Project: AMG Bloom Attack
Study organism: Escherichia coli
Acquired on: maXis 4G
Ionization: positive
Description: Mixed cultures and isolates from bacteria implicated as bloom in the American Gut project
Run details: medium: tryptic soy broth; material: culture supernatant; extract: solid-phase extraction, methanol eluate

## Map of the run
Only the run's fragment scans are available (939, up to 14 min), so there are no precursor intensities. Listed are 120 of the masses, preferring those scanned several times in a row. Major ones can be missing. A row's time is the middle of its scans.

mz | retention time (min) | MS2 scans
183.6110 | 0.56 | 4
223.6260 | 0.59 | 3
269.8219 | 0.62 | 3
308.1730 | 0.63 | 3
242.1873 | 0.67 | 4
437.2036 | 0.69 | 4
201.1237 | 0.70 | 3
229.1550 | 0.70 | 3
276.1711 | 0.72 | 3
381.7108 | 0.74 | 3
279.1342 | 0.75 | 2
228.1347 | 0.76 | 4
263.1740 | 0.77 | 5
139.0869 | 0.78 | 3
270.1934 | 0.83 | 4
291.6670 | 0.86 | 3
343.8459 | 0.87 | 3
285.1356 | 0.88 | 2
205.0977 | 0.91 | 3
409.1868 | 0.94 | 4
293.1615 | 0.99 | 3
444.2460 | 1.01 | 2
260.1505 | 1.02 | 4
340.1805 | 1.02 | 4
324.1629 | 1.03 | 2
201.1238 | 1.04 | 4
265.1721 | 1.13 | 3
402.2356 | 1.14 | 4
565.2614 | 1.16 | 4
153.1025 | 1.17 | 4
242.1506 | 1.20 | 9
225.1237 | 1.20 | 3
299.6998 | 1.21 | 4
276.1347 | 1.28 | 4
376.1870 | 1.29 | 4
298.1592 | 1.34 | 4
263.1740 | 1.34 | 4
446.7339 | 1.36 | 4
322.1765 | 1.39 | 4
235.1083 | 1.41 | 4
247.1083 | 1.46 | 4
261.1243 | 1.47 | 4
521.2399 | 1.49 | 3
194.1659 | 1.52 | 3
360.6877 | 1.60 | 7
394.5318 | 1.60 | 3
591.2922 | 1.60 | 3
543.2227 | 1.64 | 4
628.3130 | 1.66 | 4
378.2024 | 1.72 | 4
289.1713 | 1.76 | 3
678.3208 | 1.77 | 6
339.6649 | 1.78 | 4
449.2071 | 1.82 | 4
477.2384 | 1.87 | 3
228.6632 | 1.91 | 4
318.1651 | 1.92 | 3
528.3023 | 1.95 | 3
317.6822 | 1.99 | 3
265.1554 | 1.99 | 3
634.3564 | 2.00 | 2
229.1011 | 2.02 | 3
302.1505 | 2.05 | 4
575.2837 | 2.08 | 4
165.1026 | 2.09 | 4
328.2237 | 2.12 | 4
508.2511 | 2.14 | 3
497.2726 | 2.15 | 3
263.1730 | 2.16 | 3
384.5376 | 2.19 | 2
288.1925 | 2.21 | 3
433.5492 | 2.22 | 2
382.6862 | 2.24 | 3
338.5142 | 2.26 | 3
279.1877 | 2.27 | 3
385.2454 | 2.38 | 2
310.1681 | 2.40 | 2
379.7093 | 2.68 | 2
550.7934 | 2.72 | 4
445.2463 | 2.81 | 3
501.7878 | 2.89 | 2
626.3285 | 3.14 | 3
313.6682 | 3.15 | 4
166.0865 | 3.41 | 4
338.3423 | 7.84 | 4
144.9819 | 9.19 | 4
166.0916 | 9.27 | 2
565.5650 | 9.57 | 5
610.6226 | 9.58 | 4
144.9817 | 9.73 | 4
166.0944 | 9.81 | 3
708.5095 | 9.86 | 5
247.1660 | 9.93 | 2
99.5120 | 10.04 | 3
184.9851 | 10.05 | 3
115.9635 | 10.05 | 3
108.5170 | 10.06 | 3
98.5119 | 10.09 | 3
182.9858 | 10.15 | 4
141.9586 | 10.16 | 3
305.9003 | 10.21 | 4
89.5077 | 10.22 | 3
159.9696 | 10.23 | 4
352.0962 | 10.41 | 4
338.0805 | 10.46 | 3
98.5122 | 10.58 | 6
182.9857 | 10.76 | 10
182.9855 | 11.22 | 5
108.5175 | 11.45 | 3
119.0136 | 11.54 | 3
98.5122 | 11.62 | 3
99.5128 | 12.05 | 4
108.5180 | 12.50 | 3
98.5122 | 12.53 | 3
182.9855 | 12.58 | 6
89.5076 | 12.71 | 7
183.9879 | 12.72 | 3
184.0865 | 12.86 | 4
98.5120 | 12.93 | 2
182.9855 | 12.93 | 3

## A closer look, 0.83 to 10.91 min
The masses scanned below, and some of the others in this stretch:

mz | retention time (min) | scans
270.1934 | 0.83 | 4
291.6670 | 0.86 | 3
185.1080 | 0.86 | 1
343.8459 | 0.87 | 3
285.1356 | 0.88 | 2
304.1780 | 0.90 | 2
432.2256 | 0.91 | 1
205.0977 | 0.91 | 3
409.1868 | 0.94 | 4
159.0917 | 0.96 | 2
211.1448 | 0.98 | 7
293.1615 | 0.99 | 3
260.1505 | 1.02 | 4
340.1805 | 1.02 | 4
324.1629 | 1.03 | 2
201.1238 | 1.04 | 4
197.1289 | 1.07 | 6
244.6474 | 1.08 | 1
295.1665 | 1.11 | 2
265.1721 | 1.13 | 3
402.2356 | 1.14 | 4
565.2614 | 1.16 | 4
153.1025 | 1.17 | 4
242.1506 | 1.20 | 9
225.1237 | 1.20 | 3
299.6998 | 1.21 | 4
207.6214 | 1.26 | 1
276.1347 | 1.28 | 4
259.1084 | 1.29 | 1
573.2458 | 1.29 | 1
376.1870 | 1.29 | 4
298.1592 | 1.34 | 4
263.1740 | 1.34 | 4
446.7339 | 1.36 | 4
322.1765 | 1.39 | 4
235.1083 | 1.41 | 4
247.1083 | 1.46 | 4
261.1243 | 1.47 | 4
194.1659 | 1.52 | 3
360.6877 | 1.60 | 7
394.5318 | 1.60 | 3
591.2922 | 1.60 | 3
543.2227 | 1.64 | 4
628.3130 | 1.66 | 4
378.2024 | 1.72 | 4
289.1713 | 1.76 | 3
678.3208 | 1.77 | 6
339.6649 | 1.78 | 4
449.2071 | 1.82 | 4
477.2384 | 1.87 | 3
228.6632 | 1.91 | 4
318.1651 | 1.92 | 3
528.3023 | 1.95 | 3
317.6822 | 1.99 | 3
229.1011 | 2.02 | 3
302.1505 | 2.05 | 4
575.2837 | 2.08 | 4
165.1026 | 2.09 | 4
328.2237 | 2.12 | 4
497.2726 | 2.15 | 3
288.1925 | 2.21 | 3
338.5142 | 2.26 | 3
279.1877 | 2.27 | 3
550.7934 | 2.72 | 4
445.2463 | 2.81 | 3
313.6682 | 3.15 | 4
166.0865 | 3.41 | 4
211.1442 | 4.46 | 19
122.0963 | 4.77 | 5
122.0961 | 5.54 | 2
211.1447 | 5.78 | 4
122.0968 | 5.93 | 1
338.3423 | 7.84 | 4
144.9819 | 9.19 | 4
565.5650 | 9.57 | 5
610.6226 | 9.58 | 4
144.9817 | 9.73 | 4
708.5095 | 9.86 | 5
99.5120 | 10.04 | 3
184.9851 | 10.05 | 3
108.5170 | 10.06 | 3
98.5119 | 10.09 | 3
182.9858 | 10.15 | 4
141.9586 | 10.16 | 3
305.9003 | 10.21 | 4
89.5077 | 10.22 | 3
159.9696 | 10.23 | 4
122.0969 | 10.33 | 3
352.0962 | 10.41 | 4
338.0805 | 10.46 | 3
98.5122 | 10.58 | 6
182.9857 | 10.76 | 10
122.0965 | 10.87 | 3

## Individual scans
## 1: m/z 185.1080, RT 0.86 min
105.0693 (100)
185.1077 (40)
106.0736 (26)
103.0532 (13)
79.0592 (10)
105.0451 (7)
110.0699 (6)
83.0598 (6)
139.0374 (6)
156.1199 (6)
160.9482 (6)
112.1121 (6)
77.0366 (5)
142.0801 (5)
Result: Ion formula probably C12H13N2+. Estimated probability 0.69.
Peak formulas, by exact mass:
  m/z 83.0598 C4H7N2+ (C8H6 lost)
  m/z 103.0532 C8H7+ (C4H6N2 lost)
  m/z 105.0451 C6H5N2+ (C6H8 lost)
  m/z 105.0693 C8H9+ (C4H4N2 lost)
  m/z 185.1077 C12H13N2+ precursor

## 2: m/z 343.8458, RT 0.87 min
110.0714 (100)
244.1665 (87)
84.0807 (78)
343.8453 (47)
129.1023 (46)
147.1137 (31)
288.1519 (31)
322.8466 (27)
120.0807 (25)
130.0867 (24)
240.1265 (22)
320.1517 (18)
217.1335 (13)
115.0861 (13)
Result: Small ions: 120.0807 C8H10N+, 115.0861 C5H11N2O+, 84.0807 C5H10N+. Possible markers: 120.0807 (phenylalanine immonium), 84.0807 (lysine or pipecolate immonium).

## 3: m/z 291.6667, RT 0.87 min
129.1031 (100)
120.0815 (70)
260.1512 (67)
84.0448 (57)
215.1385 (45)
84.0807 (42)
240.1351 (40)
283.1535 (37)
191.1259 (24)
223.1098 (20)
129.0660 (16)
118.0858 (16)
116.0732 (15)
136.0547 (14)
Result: Small ions: 84.0807 C5H10N+, 84.0448 C4H6NO+. Possible markers: 84.0807 (lysine or pipecolate immonium), 84.0448 (glutamate or glutamine fragment).

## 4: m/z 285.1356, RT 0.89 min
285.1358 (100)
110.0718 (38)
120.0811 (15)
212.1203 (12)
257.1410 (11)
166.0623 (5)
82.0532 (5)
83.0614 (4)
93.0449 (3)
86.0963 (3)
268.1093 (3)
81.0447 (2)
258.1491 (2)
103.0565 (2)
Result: Likely CYCLO(-HIS-PHE), O=C1NC(Cc2cnc[nH]2)C(=O)NC1Cc1ccccc1 or a close isomer (C15H16N4O2, [M+H]+). Estimated probability 0.70.
Peak formulas, by exact mass:
  m/z 81.0447 C4H5N2+
  m/z 83.0614 C4H7N2+
  m/z 86.0963 C5H12N+ (C10H5N3O2 lost)
  m/z 93.0449 C5H5N2+ (C10H12N2O2 lost)
  m/z 110.0718 C5H8N3+ (C10H9NO2 lost)
  m/z 120.0811 C8H10N+ (C7H7N3O2 lost)
  m/z 166.0623 C7H8N3O2+ (C8H9N lost)
  m/z 257.1410 C14H17N4O+ (CO lost)
  m/z 268.1093 C15H14N3O2+ (NH3 lost)
  m/z 285.1358 C15H17N4O2+ precursor

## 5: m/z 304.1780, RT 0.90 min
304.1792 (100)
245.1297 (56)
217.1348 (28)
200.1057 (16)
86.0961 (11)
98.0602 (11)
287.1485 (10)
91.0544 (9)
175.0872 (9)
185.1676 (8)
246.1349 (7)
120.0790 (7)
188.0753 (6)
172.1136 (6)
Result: Likely N=C(N)NCCCC1NC(=O)C(Cc2ccccc2)NC1=O or a close isomer (C15H21N5O2, [M+H]+). Estimated probability 0.76. Likely class: Carboxylic acids and derivatives.
Peak formulas, by exact mass:
  m/z 86.0961 C5H12N+
  m/z 91.0544 C7H7+
  m/z 98.0602 C5H8NO+
  m/z 120.0790 C8H10N+ (C7H12N4O2 lost)
  m/z 175.0872 C10H11N2O+ (C5H11N3O lost)
  m/z 200.1057 C13H14NO+ (C2H8N4O lost)
  m/z 217.1348 C13H17N2O+ (C2H5N3O lost)
  m/z 245.1297 C14H17N2O2+ (CH5N3 lost)
  m/z 287.1485 C15H19N4O2+ (NH3 lost)
  m/z 304.1792 C15H22N5O2+ precursor

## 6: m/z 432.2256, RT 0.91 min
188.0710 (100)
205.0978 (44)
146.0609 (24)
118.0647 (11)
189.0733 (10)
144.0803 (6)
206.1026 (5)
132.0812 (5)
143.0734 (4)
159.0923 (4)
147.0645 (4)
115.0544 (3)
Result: Tentatively CC(C)CC(NC(=O)C(N)CC(N)=O)C(=O)NC(Cc1c[nH]c2ccccc12)C(=O)O or a related isomer (C21H29N5O5, [M+H]+). Estimated probability 0.52. Likely class: Polypeptides.
Possible structures for C21H29N5O5 [M+H]+ (probability):
  CC(C)CC(NC(=O)C(N)CC(N)=O)C(=O)NC(Cc1c[nH]c2ccccc12)C(=O)O: 0.23
  CCC(C)C(NC(=O)C(N)CC(N)=O)C(=O)NC(Cc1c[nH]c2ccccc12)C(=O)O: 0.07
  none of these: 0.70
Peak formulas, by exact mass:
  m/z 118.0647 C8H8N+
  m/z 132.0812 C9H10N+
  m/z 144.0803 C10H10N+
  m/z 146.0609 C9H8NO+
  m/z 188.0710 C11H10NO2+
  m/z 205.0978 C11H13N2O2+

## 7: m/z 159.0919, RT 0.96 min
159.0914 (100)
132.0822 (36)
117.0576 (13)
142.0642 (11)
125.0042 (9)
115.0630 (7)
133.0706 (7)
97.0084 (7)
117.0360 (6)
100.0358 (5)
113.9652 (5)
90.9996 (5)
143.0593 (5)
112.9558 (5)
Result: C10H11N2+; most likely C10H10N2 as [M+H]+. No structure assigned.

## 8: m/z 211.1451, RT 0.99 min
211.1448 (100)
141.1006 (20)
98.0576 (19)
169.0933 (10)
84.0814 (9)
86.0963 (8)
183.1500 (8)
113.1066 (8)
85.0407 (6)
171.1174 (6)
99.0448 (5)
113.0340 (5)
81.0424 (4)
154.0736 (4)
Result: Ion formula probably C11H19N2O2+. Estimated probability 0.69.
Peak formulas, by exact mass:
  m/z 84.0814 C5H10N+ (C6H9NO2 lost)
  m/z 85.0407 C3H5N2O+ (C8H14O lost)
  m/z 86.0963 C5H12N+ (C6H7NO2 lost)
  m/z 99.0448 C5H7O2+ (C6H12N2 lost)
  m/z 113.0340 C4H5N2O2+ (C7H14 lost)
  m/z 113.1066 C6H13N2+ (C5H6O2 lost)
  m/z 141.1006 C7H13N2O+ (C4H6O lost)
  m/z 183.1500 C10H19N2O+ (CO lost)
  m/z 211.1448 C11H19N2O2+ precursor

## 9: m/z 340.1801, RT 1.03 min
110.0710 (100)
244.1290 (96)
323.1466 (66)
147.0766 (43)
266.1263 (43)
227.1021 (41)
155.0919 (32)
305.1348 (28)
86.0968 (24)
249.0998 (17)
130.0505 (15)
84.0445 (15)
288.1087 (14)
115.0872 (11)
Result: Tentatively Alogliptin, Cn1c(=O)cc(N2CCCC(N)C2)n(Cc2ccccc2C#N)c1=O or a related isomer (C18H21N5O2, [M+H]+). This scan alone may not settle the call. Estimated probability 0.55.
Possible structures for C18H21N5O2 [M+H]+ (probability):
  Alogliptin, Cn1c(=O)cc(N2CCCC(N)C2)n(Cc2ccccc2C#N)c1=O: 0.33
  none of these: 0.67
Peak formulas, by exact mass:
  m/z 84.0445 C4H6NO+
  m/z 86.0968 C5H12N+
  m/z 110.0710 C5H8N3+
  m/z 115.0872 C5H11N2O+
  m/z 155.0919 C6H11N4O+ (C12H11NO lost)
  m/z 266.1263 C16H16N3O+ (C2H6N2O lost)
  m/z 323.1466 C18H19N4O2+ (NH3 lost)

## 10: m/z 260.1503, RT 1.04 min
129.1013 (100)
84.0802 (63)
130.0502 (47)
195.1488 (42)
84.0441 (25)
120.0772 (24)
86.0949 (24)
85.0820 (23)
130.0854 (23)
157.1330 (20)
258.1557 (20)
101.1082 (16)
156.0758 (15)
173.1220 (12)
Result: Ion formula probably C13H18N5O+. This spectrum alone may not be enough to confirm it. Estimated probability 0.76.
Possible structures for C13H17N5O [M+H]+ (probability):
  1,N6-Hydroxy-epoxyoctenal-adenine, CCCCCC(O)c1cnc2c3[nH]cnc3ncn12: 0.50
  none of these: 0.50
Peak formulas, by exact mass:
  m/z 84.0441 C4H6NO+ (C9H12N4 lost)
  m/z 84.0802 C5H10N+ (C8H8N4O lost)
  m/z 86.0949 C5H12N+ (C8H6N4O lost)
  m/z 101.1082 C5H13N2+ (C8H5N3O lost)
  m/z 129.1013 C6H13N2O+ (C7H5N3 lost)

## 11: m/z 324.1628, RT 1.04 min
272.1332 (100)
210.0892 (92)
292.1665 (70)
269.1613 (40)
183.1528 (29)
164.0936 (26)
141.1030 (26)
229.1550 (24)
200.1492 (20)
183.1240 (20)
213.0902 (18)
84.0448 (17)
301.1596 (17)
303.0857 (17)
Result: Small ions: 84.0448 C4H6NO+. Possible markers: 84.0448 (glutamate or glutamine fragment).

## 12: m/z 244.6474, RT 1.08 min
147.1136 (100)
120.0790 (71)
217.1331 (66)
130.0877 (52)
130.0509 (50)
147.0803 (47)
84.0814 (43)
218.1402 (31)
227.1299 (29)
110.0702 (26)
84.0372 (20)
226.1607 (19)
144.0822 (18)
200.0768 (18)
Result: Not annotated.

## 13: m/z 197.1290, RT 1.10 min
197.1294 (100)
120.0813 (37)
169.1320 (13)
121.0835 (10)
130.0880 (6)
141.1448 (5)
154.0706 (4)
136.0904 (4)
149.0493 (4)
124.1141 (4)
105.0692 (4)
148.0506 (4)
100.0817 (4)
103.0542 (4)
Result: Ion formula probably C10H17N2O2+. Estimated probability 0.58.
Peak formulas, by exact mass:
  m/z 103.0542 C8H7+
  m/z 105.0692 C8H9+ (C2H8N2O2 lost)
  m/z 120.0813 C8H10N+ (C2H7NO2 lost)
  m/z 169.1320 C9H17N2O+ (CO lost)
  m/z 197.1294 C10H17N2O2+ precursor

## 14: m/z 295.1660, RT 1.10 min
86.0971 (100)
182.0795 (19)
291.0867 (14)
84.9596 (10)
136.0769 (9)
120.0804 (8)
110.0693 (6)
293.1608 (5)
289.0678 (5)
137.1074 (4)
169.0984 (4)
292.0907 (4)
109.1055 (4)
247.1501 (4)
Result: Likely H-Leu-Tyr-OH, CC(C)CC(N)C(=O)NC(Cc1ccc(O)cc1)C(=O)O or a close isomer (C15H22N2O4, [M+H]+). Estimated probability 0.74. Likely class: Carboxylic acids and derivatives. This scan alone may not settle the call.
Possible structures for C15H22N2O4 [M+H]+ (probability):
  H-Leu-Tyr-OH, CC(C)CC(N)C(=O)NC(Cc1ccc(O)cc1)C(=O)O: 0.23
  Ile-Tyr, CCC(C)C(N)C(=O)NC(Cc1ccc(O)cc1)C(=O)O: 0.11
  none of these: 0.66
Peak formulas, by exact mass:
  m/z 86.0971 C5H12N+
  m/z 120.0804 C8H10N+ (C7H13NO4 lost)
  m/z 136.0769 C8H10NO+ (C7H13NO3 lost)
  m/z 182.0795 C9H12NO3+ (C6H11NO lost)

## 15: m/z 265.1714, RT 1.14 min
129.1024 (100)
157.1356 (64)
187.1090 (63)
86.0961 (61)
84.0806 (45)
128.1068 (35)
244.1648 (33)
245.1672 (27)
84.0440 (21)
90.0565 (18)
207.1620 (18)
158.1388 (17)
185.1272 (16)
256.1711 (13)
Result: Small ions: 86.0961 C5H12N+, 84.0806 C5H10N+. Possible markers: 86.0961 (leucine or isoleucine immonium), 84.0806 (lysine or pipecolate immonium).

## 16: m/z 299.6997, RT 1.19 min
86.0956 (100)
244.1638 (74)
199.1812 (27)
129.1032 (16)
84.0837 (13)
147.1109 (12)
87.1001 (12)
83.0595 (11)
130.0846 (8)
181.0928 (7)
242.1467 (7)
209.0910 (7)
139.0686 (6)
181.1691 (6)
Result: Small ions: 86.0956 C5H12N+. Possible markers: 86.0956 (leucine or isoleucine immonium).

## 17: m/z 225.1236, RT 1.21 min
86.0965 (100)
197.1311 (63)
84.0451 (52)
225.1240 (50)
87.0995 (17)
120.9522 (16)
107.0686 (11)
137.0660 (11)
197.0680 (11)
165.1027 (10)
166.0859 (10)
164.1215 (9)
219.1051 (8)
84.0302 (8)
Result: Ion formula probably C11H17N2O3+. Estimated probability 0.60.
Peak formulas, by exact mass:
  m/z 84.0451 C4H6NO+ (C7H11NO2 lost)
  m/z 86.0965 C5H12N+ (C6H5NO3 lost)
  m/z 107.0686 C4H11O3+ (C7H6N2 lost)
  m/z 165.1027 C9H13N2O+ (C2H4O2 lost)
  m/z 166.0859 C9H12NO2+ (C2H5NO lost)
  m/z 225.1240 C11H17N2O3+ precursor

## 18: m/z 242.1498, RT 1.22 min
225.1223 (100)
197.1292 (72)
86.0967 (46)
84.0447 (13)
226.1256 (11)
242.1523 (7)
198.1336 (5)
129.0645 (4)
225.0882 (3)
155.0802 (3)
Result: Tentatively CC(C)CC1NC(=O)C(CCC(N)=O)NC1=O or a related isomer (C11H19N3O3, [M+H]+). Estimated probability 0.62.
Peak formulas, by exact mass:
  m/z 84.0447 C4H6NO+ (C7H14N2O2 lost)
  m/z 86.0967 C5H12N+ (C6H8N2O3 lost)
  m/z 129.0645 C5H9N2O2+ (C6H11NO lost)
  m/z 197.1292 C10H17N2O2+ (CH3NO lost)
  m/z 225.1223 C11H17N2O3+ (NH3 lost)

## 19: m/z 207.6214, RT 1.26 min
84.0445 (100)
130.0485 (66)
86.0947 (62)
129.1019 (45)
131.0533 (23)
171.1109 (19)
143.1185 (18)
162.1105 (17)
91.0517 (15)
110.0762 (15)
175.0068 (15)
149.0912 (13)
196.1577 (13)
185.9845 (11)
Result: No annotation.

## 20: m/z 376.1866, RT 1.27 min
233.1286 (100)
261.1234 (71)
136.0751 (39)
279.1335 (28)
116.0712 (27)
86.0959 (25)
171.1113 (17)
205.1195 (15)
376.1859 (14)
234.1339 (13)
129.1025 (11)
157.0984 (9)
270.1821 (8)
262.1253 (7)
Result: Likely Pro-Tyr-Pro, O=C(NC(Cc1ccc(O)cc1)C(=O)N1CCCC1C(=O)O)C1CCCN1 or a close isomer (C19H25N3O5, [M+H]+). Estimated probability 0.71.
Peak formulas, by exact mass:
  m/z 86.0959 C5H12N+
  m/z 116.0712 C5H10NO2+
  m/z 129.1025 C6H13N2O+
  m/z 136.0751 C8H10NO+
  m/z 157.0984 C7H13N2O2+
  m/z 171.1113 C8H15N2O2+
  m/z 205.1195 C8H17N2O4+ (C11H9NO lost)
  m/z 233.1286 C13H17N2O2+ (C6H9NO3 lost)
  m/z 261.1234 C14H17N2O3+ (C5H9NO2 lost)
  m/z 279.1335 C14H19N2O4+ (C5H7NO lost)
  m/z 376.1859 C19H26N3O5+ precursor

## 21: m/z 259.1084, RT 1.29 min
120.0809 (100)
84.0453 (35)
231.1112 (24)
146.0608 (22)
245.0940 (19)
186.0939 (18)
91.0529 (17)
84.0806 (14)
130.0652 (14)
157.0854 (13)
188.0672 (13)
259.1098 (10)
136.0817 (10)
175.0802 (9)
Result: Ion formula probably C14H15N2O3+. This scan alone may not settle the call. Estimated probability 0.74.
Peak formulas, by exact mass:
  m/z 84.0453 C4H6NO+ (C10H9NO2 lost)
  m/z 84.0806 C5H10N+ (C9H5NO3 lost)
  m/z 91.0529 C7H7+ (C7H8N2O3 lost)
  m/z 120.0809 C8H10N+ (C6H5NO3 lost)
  m/z 130.0652 C9H8N+ (C5H7NO3 lost)
  m/z 146.0608 C9H8NO+ (C5H7NO2 lost)
  m/z 231.1112 C13H15N2O2+ (CO lost)
  m/z 245.0940 C13H13N2O3+ (CH2 lost)
  m/z 259.1098 C14H15N2O3+ precursor

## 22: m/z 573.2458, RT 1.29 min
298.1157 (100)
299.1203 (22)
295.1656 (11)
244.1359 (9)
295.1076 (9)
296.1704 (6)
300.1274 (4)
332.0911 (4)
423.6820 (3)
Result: Ion formula probably C28H34N6NaO6+. This ion alone may not settle the call. Estimated probability 0.69.
Peak formulas, by exact mass:
  m/z 244.1359 C7H19N5NaO3+

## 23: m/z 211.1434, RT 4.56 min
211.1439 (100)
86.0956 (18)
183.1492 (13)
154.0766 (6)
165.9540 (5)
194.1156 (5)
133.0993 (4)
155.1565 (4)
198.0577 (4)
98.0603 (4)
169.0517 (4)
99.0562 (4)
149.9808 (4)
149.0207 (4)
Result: Composition C11H19N2O2+; not identified further. Estimated probability 0.95. Likely class: Carboxylic acids and derivatives.
Possible structures for C11H18N2O2 [M+H]+ (probability):
  Cyclo(proline-leucine), CC(C)CC1NC(=O)C2CCCN2C1=O: 0.22
  CCCCC1NC(=O)C2CCCN2C1=O: 0.04
  none of these: 0.74
Peak formulas, by exact mass:
  m/z 86.0956 C5H12N+ (C6H7NO2 lost)
  m/z 98.0603 C5H8NO+ (C6H11NO lost)
  m/z 99.0562 C4H7N2O+ (C7H12O lost)
  m/z 133.0993 C10H13+ (CH6N2O2 lost)
  m/z 183.1492 C10H19N2O+ (CO lost)
  m/z 194.1156 C11H16NO2+ (NH3 lost)
  m/z 211.1439 C11H19N2O2+ precursor

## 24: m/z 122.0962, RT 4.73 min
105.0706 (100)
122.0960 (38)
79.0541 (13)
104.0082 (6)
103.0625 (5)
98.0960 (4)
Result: Composition C8H12N+; not identified further. Estimated probability 1.00.
Peak formulas, by exact mass:
  m/z 79.0541 C6H7+ (C2H5N lost)
  m/z 105.0706 C8H9+ (NH3 lost)
  m/z 122.0960 C8H12N+ precursor

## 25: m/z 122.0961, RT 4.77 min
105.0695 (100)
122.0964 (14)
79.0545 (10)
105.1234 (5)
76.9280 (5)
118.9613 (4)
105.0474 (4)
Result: Composition C8H12N+; not identified further. Estimated probability 1.00. Likely class: Benzene and substituted derivatives.
Peak formulas, by exact mass:
  m/z 79.0545 C6H7+ (C2H5N lost)
  m/z 105.0695 C8H9+ (NH3 lost)
  m/z 122.0964 C8H12N+ precursor

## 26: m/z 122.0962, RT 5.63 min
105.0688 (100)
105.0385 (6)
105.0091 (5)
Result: Composition C8H12N+; not identified further. Estimated probability 1.00.
Peak formulas, by exact mass:
  m/z 105.0688 C8H9+ (NH3 lost)

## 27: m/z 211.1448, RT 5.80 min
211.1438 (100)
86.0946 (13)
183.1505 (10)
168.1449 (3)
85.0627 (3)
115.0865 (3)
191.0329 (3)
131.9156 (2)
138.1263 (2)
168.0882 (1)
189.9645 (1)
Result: C11H19N2O2+; most likely C11H18N2O2 as [M+H]+. No structure assigned. Estimated probability 0.95. Likely class: Carboxylic acids and derivatives.
Possible structures for C11H18N2O2 [M+H]+ (probability):
  Cyclo(proline-leucine), CC(C)CC1NC(=O)C2CCCN2C1=O: 0.34
  none of these: 0.66
Peak formulas, by exact mass:
  m/z 86.0946 C5H12N+ (C6H7NO2 lost)
  m/z 115.0865 C5H11N2O+ (C6H8O lost)
  m/z 138.1263 C9H16N+ (C2H3NO2 lost)
  m/z 183.1505 C10H19N2O+ (CO lost)
  m/z 211.1438 C11H19N2O2+ precursor

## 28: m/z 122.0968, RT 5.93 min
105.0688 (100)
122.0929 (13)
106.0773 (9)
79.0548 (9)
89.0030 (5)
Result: Composition C8H12N+; not identified further. Estimated probability 1.00. Likely class: Benzene and substituted derivatives.
Peak formulas, by exact mass:
  m/z 79.0548 C6H7+ (C2H5N lost)
  m/z 105.0688 C8H9+ (NH3 lost)

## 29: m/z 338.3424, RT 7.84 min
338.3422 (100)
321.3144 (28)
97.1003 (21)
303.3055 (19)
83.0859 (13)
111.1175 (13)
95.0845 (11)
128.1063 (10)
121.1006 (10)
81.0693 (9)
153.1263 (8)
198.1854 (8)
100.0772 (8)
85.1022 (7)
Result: C22H44NO+; most likely C22H43NO as [M+H]+. No structure assigned. Estimated probability 0.96. Likely class: Fatty Acyls.
Peak formulas, by exact mass:
  m/z 81.0693 C6H9+
  m/z 83.0859 C6H11+
  m/z 85.1022 C6H13+
  m/z 95.0845 C7H11+
  m/z 97.1003 C7H13+
  m/z 111.1175 C8H15+
  m/z 121.1006 C9H13+
  m/z 128.1063 C7H14NO+
  m/z 153.1263 C10H17O+ (C12H27N lost)
  m/z 198.1854 C12H24NO+ (C10H20 lost)
  m/z 303.3055 C22H39+ (H2O + NH3 lost)
  m/z 321.3144 C22H41O+ (NH3 lost)
  m/z 338.3422 C22H44NO+ precursor

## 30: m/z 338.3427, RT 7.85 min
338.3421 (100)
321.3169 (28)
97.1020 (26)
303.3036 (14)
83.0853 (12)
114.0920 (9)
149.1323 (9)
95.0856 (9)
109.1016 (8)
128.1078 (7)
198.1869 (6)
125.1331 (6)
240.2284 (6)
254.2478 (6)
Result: C22H44NO+; most likely C22H43NO as [M+H]+. No structure assigned. Estimated probability 0.97. Likely class: Fatty Acyls.
Peak formulas, by exact mass:
  m/z 83.0853 C6H11+
  m/z 95.0856 C7H11+
  m/z 97.1020 C7H13+
  m/z 109.1016 C8H13+
  m/z 114.0920 C6H12NO+
  m/z 125.1331 C9H17+
  m/z 128.1078 C7H14NO+
  m/z 149.1323 C11H17+
  m/z 254.2478 C16H32NO+ (C6H12 lost)
  m/z 303.3036 C22H39+ (H2O + NH3 lost)
  m/z 321.3169 C22H41O+ (NH3 lost)
  m/z 338.3421 C22H44NO+ precursor

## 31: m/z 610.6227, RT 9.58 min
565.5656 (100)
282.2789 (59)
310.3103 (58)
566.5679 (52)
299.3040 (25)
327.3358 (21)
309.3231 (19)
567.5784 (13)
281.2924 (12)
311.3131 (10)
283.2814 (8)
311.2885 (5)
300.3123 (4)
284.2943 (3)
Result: Composition C38H80N3O2+; not identified further. This ion alone may not settle the call. Estimated probability 0.90.
Peak formulas, by exact mass:
  m/z 281.2924 C18H37N2+
  m/z 282.2789 C18H36NO+
  m/z 299.3040 C18H39N2O+
  m/z 309.3231 C20H41N2+
  m/z 310.3103 C20H40NO+
  m/z 327.3358 C20H43N2O+
  m/z 565.5656 C36H73N2O2+ (C2H7N lost)
  m/z 567.5784 C36H75N2O2+ (C2H5N lost)

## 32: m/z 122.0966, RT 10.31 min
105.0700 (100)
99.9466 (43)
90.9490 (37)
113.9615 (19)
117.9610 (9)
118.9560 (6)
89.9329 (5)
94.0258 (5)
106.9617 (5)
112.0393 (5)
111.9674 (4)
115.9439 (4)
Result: Composition C8H12N+; not identified further. Estimated probability 0.98. Likely class: Benzene and substituted derivatives.
Peak formulas, by exact mass:
  m/z 105.0700 C8H9+ (NH3 lost)

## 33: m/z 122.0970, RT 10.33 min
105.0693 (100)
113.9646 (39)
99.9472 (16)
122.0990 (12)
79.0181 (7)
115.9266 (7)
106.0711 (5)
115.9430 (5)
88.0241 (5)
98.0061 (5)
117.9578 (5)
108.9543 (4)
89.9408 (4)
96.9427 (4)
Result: Composition C8H12N+; not identified further. Estimated probability 0.98.
Peak formulas, by exact mass:
  m/z 105.0693 C8H9+ (NH3 lost)

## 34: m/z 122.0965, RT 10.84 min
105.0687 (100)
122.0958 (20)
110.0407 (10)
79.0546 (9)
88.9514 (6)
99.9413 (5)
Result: Composition C8H12N+; not identified further. Estimated probability 1.00.
Peak formulas, by exact mass:
  m/z 79.0546 C6H7+ (C2H5N lost)
  m/z 105.0687 C8H9+ (NH3 lost)
  m/z 122.0958 C8H12N+ precursor

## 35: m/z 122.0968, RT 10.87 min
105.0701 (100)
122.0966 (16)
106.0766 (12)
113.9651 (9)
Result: Composition C8H12N+; not identified further. Estimated probability 1.00. Likely class: Benzene and substituted derivatives.
Peak formulas, by exact mass:
  m/z 105.0701 C8H9+ (NH3 lost)
  m/z 122.0966 C8H12N+ precursor

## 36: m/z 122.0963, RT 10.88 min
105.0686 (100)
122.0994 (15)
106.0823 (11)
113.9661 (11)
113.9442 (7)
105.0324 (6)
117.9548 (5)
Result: Composition C8H12N+; not identified further. Estimated probability 0.99.
Peak formulas, by exact mass:
  m/z 105.0686 C8H9+ (NH3 lost)

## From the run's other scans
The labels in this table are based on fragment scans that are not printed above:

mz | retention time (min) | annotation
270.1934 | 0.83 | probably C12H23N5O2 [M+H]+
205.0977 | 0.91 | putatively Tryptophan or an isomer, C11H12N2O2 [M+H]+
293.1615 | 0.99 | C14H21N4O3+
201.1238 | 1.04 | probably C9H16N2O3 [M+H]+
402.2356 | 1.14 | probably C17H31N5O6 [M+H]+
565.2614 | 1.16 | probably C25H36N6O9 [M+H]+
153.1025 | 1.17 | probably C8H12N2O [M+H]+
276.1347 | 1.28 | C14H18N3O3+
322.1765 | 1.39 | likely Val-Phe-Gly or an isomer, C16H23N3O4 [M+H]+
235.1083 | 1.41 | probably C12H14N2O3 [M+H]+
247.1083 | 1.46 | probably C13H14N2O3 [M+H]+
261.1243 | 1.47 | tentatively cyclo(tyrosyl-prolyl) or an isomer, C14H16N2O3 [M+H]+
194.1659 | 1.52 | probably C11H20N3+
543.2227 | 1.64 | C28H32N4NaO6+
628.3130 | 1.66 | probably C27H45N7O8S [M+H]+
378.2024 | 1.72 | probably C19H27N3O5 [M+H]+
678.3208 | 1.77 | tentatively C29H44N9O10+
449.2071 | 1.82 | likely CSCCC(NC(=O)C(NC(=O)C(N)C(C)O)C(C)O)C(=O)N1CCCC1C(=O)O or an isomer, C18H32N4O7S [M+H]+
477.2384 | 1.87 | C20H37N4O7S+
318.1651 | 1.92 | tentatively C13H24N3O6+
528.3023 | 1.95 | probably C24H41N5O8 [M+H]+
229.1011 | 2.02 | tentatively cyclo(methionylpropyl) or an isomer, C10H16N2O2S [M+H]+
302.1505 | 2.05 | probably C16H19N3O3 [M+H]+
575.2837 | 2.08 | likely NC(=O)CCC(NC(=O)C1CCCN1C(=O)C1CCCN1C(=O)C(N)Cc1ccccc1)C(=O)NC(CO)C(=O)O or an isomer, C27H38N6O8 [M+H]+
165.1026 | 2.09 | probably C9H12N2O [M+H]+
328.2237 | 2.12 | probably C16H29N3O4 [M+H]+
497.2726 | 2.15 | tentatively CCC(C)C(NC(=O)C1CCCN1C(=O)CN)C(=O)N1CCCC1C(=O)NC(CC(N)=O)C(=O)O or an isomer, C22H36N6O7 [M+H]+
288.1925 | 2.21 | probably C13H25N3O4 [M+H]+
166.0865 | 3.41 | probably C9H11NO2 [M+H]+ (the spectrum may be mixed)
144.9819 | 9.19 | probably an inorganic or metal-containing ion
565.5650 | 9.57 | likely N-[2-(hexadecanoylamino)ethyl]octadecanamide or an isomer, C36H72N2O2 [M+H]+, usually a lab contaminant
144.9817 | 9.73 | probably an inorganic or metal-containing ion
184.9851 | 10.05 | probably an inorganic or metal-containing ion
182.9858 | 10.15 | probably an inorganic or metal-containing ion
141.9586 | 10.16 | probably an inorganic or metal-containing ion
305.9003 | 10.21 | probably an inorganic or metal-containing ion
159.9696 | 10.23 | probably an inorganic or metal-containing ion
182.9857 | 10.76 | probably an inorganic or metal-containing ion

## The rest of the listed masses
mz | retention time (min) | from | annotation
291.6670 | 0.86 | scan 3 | unassigned
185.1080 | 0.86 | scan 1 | tentatively C12H13N2+
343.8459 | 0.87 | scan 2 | unassigned
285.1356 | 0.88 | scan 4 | likely CYCLO(-HIS-PHE) or an isomer, C15H16N4O2 [M+H]+
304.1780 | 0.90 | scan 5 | likely N=C(N)NCCCC1NC(=O)C(Cc2ccccc2)NC1=O or an isomer, C15H21N5O2 [M+H]+
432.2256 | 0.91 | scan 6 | tentatively CC(C)CC(NC(=O)C(N)CC(N)=O)C(=O)NC(Cc1c[nH]c2ccccc12)C(=O)O or an isomer, C21H29N5O5 [M+H]+
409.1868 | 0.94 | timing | probably [2M+H]+ of the molecule that gives 205.0977 (putatively Tryptophan or an isomer)
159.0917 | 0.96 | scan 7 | probably C10H10N2 [M+H]+
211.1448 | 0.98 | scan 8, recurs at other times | tentatively C11H19N2O2+ (perhaps background, or a peak's tail)
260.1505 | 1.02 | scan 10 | tentatively C13H18N5O+
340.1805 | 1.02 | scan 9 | tentatively Alogliptin or an isomer, C18H21N5O2 [M+H]+
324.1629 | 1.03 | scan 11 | unassigned
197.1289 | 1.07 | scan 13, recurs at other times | tentatively C10H17N2O2+ (perhaps background, or a peak's tail)
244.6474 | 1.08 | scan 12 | unassigned
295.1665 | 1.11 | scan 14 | likely H-Leu-Tyr-OH or an isomer, C15H22N2O4 [M+H]+
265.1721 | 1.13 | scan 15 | unassigned
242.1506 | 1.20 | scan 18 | tentatively CC(C)CC1NC(=O)C(CCC(N)=O)NC1=O or an isomer, C11H19N3O3 [M+H]+
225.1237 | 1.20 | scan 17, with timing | probably [M+H-NH3]+ of the molecule that gives 242.1506 (tentatively CC(C)CC1NC(=O)C(CCC(N)=O)NC1=O or an isomer)
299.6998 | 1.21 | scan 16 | unassigned
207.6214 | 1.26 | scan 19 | unassigned
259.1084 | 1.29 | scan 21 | tentatively C14H15N2O3+
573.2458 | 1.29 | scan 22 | tentatively C28H34N6NaO6+
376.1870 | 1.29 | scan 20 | likely Pro-Tyr-Pro or an isomer, C19H25N3O5 [M+H]+
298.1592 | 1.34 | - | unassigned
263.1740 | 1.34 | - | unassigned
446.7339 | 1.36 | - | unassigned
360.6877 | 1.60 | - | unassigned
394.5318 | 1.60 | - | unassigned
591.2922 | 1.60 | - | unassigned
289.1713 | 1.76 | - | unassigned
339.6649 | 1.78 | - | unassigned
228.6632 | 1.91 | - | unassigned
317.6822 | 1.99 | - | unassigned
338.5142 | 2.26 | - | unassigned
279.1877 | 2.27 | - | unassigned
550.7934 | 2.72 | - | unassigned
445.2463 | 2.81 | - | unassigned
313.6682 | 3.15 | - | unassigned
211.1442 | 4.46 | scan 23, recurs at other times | C11H19N2O2+ (perhaps background, or a peak's tail)
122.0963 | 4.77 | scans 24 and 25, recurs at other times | C8H12N+ (perhaps background, or a peak's tail)
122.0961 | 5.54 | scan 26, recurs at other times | C8H12N+ (perhaps background, or a peak's tail)
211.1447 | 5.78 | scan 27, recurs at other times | probably C11H18N2O2 [M+H]+ (perhaps background, or a peak's tail)
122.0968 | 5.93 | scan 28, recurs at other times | C8H12N+ (perhaps background, or a peak's tail)
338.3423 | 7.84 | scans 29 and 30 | probably C22H43NO [M+H]+
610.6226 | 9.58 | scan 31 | probably C38H80N3O2+
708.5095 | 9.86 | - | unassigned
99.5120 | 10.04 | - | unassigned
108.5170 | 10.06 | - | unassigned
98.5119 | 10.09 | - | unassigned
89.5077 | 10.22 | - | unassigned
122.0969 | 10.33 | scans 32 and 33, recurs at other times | C8H12N+ (perhaps background, or a peak's tail)
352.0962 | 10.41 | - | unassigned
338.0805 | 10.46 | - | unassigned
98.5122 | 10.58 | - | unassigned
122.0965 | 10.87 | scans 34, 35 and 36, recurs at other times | C8H12N+ (perhaps background, or a peak's tail)

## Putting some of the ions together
- At 0.91 min, 2 masses probably come from one molecule, putatively Tryptophan or an isomer (C11H12N2O2): 205.0977 [M+H]+ and 409.1868 [2M+H]+.
- At 1.20 min, 2 masses probably come from one molecule, tentatively CC(C)CC1NC(=O)C(CCC(N)=O)NC1=O or an isomer (C11H19N3O3): 242.1506 [M+H]+ and 225.1237 [M+H-NH3]+.